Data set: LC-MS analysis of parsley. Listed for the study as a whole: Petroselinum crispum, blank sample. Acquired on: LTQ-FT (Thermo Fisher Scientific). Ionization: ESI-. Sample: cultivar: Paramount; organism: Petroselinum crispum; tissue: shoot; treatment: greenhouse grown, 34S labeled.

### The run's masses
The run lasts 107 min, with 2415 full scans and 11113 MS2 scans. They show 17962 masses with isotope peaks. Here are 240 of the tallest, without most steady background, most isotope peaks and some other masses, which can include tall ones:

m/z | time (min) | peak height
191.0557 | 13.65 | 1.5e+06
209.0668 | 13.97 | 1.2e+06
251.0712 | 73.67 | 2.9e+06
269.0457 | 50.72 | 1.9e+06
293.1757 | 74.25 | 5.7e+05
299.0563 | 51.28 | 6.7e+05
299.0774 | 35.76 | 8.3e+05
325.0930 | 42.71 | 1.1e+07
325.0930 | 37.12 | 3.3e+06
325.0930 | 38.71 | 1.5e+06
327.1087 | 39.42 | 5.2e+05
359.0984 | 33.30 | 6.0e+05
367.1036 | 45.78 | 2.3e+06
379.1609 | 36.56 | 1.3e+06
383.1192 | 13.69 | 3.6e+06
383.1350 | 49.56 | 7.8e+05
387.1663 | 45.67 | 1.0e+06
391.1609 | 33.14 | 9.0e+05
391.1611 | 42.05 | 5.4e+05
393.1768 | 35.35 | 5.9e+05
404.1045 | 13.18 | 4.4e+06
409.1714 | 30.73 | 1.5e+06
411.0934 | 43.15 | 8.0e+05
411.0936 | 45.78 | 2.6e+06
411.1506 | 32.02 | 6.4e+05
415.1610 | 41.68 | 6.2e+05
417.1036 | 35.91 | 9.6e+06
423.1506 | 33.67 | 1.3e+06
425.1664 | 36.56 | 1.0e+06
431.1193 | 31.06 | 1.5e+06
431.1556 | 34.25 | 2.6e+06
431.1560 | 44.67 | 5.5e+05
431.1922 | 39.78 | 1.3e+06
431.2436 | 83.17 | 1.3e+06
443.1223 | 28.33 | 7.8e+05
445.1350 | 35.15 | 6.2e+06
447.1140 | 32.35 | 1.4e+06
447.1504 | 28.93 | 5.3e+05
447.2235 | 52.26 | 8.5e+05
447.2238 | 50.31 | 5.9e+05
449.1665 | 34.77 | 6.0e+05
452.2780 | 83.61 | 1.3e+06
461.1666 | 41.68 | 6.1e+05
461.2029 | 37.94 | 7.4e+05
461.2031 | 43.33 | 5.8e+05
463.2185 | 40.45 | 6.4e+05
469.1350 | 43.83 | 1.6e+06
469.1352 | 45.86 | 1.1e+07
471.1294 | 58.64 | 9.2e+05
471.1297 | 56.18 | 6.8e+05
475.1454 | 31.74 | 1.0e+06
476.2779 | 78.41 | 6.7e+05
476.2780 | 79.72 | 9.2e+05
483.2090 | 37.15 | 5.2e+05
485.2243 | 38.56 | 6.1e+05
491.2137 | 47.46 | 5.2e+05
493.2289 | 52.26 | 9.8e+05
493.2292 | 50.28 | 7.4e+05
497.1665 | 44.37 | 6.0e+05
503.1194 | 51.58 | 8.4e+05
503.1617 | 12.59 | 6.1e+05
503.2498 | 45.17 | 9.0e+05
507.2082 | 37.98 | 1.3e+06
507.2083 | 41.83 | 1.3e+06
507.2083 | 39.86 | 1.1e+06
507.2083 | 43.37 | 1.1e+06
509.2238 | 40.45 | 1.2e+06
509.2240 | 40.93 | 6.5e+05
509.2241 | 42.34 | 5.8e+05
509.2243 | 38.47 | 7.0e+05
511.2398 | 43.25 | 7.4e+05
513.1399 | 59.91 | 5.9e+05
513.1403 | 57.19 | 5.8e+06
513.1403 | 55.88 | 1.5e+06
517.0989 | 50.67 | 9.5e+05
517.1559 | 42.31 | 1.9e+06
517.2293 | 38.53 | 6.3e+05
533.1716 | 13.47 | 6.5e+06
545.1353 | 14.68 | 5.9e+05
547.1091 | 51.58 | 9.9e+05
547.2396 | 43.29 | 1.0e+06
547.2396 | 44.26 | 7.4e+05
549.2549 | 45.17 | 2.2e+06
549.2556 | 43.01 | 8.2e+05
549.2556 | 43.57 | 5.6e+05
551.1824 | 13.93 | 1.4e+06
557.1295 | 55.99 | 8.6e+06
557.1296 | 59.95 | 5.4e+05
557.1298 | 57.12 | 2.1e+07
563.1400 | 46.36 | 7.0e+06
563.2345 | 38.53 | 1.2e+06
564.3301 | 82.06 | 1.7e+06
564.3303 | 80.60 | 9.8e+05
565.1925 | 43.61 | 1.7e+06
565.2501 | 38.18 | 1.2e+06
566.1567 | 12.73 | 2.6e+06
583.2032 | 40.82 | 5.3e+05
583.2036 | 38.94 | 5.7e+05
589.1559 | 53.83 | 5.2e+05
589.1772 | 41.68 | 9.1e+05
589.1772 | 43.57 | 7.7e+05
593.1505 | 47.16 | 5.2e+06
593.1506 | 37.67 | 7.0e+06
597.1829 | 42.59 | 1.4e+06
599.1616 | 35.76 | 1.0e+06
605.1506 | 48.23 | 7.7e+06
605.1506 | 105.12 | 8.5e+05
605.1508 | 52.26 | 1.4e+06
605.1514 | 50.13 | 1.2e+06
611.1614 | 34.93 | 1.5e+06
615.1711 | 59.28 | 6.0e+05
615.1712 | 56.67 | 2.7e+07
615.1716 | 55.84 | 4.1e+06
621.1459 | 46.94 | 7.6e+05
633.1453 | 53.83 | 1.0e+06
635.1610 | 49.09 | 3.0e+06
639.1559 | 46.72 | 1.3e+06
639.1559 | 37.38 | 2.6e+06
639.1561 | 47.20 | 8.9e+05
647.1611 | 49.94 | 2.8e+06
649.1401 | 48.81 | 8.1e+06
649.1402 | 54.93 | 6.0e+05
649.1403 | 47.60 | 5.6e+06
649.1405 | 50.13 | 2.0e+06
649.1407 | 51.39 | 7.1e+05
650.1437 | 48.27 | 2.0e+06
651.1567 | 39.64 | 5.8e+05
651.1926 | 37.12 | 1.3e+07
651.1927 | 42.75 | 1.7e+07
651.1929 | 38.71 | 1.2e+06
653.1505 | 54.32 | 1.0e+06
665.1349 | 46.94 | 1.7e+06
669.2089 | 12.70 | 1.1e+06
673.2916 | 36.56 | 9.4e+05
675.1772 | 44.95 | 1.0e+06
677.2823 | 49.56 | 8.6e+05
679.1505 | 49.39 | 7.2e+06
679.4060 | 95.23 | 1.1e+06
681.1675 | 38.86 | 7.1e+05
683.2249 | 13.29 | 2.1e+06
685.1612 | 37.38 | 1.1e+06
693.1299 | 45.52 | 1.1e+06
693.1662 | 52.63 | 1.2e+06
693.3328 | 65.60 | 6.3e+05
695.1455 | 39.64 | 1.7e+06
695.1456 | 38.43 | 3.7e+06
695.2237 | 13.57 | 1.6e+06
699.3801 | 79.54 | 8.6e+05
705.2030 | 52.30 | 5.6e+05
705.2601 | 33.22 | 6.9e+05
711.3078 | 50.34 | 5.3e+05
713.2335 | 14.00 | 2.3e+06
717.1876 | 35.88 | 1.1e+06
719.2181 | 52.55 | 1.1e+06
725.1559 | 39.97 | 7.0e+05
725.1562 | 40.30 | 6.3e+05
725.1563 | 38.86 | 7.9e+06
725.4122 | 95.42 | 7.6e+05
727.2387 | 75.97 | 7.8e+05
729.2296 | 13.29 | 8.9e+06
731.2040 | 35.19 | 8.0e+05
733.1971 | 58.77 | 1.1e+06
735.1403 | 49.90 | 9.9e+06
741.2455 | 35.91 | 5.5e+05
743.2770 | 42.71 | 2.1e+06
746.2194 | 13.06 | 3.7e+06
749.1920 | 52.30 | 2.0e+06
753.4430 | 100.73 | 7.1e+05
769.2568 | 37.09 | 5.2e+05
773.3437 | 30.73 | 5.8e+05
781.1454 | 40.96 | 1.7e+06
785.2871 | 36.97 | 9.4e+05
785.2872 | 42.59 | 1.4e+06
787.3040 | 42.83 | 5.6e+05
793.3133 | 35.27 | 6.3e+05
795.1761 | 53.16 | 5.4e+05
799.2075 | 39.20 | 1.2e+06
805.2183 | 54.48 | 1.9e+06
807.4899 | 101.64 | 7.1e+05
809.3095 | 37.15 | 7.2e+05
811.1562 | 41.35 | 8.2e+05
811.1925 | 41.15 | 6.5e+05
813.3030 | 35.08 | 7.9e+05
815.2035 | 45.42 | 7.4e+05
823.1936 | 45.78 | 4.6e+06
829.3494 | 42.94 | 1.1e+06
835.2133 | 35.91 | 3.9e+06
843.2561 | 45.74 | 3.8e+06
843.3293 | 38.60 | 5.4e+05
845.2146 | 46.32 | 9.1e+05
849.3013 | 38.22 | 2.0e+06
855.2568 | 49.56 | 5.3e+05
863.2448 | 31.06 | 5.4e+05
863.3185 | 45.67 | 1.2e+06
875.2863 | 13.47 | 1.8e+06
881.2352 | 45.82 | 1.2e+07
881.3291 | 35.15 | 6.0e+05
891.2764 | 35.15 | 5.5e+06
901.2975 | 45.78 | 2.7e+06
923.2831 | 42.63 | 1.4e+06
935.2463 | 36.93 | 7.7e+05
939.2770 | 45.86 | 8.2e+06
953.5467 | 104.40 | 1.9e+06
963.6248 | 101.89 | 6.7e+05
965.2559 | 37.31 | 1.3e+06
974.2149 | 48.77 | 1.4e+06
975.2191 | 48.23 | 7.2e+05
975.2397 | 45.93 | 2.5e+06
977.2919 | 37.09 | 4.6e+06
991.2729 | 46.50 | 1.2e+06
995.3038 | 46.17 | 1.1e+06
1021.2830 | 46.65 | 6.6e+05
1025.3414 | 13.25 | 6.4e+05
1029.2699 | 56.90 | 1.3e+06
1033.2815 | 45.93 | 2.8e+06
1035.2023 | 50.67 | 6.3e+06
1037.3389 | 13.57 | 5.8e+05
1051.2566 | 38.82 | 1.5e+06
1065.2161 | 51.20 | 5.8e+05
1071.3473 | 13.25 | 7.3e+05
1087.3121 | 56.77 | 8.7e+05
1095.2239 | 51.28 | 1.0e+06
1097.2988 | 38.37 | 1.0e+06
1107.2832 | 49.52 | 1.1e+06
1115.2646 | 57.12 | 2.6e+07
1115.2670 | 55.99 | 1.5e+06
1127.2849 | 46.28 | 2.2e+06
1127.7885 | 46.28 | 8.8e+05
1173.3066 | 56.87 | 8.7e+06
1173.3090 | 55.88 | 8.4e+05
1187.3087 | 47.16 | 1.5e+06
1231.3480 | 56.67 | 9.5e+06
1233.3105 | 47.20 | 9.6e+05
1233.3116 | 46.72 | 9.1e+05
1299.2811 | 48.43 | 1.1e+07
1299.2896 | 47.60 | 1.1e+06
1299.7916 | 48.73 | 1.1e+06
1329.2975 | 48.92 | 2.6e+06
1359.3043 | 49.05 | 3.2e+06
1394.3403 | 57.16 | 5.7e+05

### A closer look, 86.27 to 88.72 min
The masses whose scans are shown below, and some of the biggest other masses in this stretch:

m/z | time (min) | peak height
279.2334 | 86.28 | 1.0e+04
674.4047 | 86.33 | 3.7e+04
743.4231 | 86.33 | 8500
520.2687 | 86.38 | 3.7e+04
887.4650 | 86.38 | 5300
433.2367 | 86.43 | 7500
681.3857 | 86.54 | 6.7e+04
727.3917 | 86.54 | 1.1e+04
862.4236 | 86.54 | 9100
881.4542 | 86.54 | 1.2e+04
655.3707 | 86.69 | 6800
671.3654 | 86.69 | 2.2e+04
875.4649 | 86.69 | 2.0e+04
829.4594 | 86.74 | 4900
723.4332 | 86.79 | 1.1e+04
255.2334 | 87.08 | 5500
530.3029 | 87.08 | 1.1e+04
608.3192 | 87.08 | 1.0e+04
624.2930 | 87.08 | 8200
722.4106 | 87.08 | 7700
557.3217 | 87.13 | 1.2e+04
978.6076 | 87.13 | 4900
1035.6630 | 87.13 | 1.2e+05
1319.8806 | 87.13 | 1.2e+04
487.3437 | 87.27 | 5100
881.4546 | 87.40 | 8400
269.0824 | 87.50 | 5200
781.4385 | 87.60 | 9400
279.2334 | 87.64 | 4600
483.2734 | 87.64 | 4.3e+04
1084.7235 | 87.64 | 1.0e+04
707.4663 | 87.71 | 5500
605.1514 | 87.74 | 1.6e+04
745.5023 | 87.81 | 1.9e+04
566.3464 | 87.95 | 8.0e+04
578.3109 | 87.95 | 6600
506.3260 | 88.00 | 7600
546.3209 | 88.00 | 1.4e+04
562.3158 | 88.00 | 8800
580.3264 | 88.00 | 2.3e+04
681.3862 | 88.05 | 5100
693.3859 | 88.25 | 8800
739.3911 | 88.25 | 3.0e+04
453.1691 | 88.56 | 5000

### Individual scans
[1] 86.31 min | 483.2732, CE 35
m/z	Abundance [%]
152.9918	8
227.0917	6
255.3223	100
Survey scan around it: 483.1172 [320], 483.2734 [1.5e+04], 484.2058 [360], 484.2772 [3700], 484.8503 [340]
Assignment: Tentative composition C22H44O9P-. Much of the strong signal is not assigned to this ion.

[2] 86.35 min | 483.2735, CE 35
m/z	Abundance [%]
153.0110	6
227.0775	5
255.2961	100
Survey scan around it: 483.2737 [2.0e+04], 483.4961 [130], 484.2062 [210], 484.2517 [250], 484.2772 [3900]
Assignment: Tentative composition C22H44O9P-. Much of the strong signal is not assigned to this ion.

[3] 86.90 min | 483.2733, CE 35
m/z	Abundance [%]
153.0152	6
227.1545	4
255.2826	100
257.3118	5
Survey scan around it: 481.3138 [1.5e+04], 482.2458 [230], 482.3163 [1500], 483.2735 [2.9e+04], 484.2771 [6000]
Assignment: Composition C22H44O9P-; not identified further. This scan alone may not settle the call. Much of the strong signal is not assigned to this ion.

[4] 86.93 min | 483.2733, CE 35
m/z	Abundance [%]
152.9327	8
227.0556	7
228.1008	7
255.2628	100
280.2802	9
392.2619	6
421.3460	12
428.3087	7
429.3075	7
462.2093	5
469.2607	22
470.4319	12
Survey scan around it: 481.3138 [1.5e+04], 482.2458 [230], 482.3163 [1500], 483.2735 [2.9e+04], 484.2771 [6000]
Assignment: Composition C22H44O9P-; not identified further. This scan alone may not settle the call. Much of the strong signal is not assigned to this ion.

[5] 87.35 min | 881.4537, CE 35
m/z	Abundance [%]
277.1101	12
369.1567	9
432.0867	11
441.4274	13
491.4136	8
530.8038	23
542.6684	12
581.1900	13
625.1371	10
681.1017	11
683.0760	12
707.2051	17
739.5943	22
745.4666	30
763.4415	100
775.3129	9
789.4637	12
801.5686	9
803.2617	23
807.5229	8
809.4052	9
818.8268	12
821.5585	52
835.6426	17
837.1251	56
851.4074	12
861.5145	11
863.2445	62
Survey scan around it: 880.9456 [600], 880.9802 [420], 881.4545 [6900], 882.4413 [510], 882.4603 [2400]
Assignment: Tentative composition C45H69O17-. Much of the strong signal is not assigned to this ion.

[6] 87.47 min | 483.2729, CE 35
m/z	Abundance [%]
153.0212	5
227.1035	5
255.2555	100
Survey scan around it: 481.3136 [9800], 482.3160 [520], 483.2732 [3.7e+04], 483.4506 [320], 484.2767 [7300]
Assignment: Tentative composition C22H44O9P-. This scan alone may not settle the call. Much of the strong signal is not assigned to this ion.

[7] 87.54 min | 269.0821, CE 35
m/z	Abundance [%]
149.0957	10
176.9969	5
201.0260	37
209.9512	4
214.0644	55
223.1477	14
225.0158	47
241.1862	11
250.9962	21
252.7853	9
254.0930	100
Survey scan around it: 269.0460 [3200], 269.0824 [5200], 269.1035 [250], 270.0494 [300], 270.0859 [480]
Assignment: Tentative composition C16H13O4-. This scan alone may not settle the call. Much of the strong signal is not assigned to this ion.

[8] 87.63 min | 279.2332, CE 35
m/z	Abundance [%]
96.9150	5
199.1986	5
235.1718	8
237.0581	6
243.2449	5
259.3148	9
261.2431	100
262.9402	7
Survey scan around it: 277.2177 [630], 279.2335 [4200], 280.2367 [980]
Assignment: Tentative composition C18H31O2-. May be an in-source fragment. Much of the strong signal is not assigned to this ion.

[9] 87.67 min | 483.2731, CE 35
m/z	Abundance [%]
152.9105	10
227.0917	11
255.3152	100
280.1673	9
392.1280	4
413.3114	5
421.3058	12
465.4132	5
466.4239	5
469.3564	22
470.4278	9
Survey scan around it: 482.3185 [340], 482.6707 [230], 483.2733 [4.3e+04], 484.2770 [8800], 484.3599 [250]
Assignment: Tentative composition C22H44O9P-. This scan alone may not settle the call. Much of the strong signal is not assigned to this ion.

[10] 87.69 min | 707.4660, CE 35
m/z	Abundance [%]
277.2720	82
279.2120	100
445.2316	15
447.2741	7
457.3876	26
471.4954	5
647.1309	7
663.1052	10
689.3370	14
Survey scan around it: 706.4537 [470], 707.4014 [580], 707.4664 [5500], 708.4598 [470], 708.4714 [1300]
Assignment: Tentative composition C40H68O8P-. This scan alone may not settle the call.

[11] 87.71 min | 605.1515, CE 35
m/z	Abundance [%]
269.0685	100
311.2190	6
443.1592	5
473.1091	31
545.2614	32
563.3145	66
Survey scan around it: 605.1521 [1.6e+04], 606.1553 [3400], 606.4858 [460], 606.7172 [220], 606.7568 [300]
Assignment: Composition C28H29O15-; not identified further. This scan alone may not settle the call.

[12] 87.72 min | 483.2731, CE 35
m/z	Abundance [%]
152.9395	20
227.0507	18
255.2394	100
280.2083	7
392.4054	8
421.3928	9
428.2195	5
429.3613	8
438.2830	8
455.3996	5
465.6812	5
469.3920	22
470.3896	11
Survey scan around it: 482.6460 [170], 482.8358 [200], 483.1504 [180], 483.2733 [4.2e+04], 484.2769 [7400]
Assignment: Tentative composition C22H44O9P-. Much of the strong signal is not assigned to this ion.

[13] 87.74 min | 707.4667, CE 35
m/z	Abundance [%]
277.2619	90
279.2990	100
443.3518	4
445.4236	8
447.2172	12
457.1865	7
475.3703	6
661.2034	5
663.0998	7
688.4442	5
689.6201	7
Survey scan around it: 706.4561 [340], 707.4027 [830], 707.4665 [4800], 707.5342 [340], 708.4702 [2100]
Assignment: Tentative composition C40H68O8P-. This scan alone may not settle the call. Much of the strong signal is not assigned to this ion.

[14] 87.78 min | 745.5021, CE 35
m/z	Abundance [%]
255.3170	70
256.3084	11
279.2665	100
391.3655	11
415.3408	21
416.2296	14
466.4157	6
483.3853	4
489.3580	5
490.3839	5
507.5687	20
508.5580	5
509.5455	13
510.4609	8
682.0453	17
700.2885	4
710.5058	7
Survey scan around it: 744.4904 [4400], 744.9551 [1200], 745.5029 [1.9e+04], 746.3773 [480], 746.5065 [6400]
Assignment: Tentative composition C40H74O10P-. Another ion of the same compound would help confirm this. Much of the strong signal is not assigned to this ion.

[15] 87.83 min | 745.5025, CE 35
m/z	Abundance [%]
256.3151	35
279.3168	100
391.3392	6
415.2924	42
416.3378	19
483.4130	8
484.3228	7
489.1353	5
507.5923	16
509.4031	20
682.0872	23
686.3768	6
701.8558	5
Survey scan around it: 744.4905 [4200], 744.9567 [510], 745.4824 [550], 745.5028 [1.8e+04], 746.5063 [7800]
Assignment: Tentative composition C40H74O10P-. Another ion of the same compound would help confirm this. Much of the strong signal is not assigned to this ion.

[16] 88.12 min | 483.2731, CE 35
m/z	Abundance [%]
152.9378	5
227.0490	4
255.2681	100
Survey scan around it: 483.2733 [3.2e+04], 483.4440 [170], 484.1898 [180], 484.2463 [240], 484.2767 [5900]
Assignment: Tentative composition C22H44O9P-. This scan alone may not settle the call.

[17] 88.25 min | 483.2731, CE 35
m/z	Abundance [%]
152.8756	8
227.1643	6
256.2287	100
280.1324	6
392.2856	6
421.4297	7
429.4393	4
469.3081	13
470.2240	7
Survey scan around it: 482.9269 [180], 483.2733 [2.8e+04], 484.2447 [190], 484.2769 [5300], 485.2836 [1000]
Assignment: Tentative composition C22H44O9P-. This scan alone may not settle the call. Much of the strong signal is not assigned to this ion.

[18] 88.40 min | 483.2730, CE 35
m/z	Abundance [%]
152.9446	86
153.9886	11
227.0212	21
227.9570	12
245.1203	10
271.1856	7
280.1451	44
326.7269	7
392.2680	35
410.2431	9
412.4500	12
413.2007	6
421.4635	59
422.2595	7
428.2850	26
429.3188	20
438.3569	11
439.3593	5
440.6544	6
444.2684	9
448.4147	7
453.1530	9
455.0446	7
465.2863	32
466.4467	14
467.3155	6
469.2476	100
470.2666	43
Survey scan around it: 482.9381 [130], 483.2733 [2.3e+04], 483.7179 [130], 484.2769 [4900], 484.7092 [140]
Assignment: Tentative composition C22H44O9P-. This scan alone may not settle the call. Much of the strong signal is not assigned to this ion.

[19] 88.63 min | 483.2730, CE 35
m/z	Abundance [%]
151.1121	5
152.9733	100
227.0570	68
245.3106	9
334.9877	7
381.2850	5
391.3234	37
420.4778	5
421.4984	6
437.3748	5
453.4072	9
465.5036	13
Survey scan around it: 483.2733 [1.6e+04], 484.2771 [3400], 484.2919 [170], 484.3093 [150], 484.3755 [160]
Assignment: Tentative composition C22H44O9P-. This scan alone may not settle the call.

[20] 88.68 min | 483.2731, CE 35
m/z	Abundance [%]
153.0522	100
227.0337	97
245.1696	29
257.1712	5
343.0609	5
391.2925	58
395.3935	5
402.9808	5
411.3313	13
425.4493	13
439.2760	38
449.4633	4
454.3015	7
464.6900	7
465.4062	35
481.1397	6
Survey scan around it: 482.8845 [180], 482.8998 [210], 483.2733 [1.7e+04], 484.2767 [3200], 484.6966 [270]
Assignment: Tentative composition C22H44O9P-.

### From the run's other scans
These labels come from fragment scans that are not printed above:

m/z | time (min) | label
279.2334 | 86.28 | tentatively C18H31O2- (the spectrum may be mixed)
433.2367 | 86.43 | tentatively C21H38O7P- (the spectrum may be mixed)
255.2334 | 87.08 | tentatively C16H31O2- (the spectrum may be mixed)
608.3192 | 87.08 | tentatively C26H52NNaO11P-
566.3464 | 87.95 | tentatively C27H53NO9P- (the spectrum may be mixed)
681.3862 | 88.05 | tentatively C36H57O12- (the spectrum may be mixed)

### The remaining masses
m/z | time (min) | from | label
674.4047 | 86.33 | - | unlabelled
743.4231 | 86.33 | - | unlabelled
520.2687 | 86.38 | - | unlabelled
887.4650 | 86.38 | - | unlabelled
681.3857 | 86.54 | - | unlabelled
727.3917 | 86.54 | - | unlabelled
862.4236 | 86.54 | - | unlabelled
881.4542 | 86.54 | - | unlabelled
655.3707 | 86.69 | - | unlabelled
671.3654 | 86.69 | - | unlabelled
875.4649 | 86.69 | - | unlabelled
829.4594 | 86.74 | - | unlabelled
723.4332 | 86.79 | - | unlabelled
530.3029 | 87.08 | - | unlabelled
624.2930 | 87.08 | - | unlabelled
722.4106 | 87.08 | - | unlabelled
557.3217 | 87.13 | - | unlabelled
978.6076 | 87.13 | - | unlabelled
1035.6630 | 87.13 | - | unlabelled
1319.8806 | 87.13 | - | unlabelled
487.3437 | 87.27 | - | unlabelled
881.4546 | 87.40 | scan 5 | tentatively C45H69O17- (the spectrum may be mixed)
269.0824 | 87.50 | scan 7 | tentatively C16H13O4- (the spectrum may be mixed)
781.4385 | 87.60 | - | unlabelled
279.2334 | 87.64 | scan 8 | tentatively C18H31O2- (the spectrum may be mixed)
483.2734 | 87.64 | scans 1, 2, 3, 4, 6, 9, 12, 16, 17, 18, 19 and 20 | tentatively C22H44O9P- (the spectrum may be mixed)
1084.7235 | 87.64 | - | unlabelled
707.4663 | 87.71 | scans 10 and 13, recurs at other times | tentatively C40H68O8P- (perhaps background, or a peak's tail)
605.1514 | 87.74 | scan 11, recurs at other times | probably C28H29O15- (perhaps background, or a peak's tail)
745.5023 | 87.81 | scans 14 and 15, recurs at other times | tentatively C40H74O10P- (the spectrum may be mixed) (perhaps background, or a peak's tail)
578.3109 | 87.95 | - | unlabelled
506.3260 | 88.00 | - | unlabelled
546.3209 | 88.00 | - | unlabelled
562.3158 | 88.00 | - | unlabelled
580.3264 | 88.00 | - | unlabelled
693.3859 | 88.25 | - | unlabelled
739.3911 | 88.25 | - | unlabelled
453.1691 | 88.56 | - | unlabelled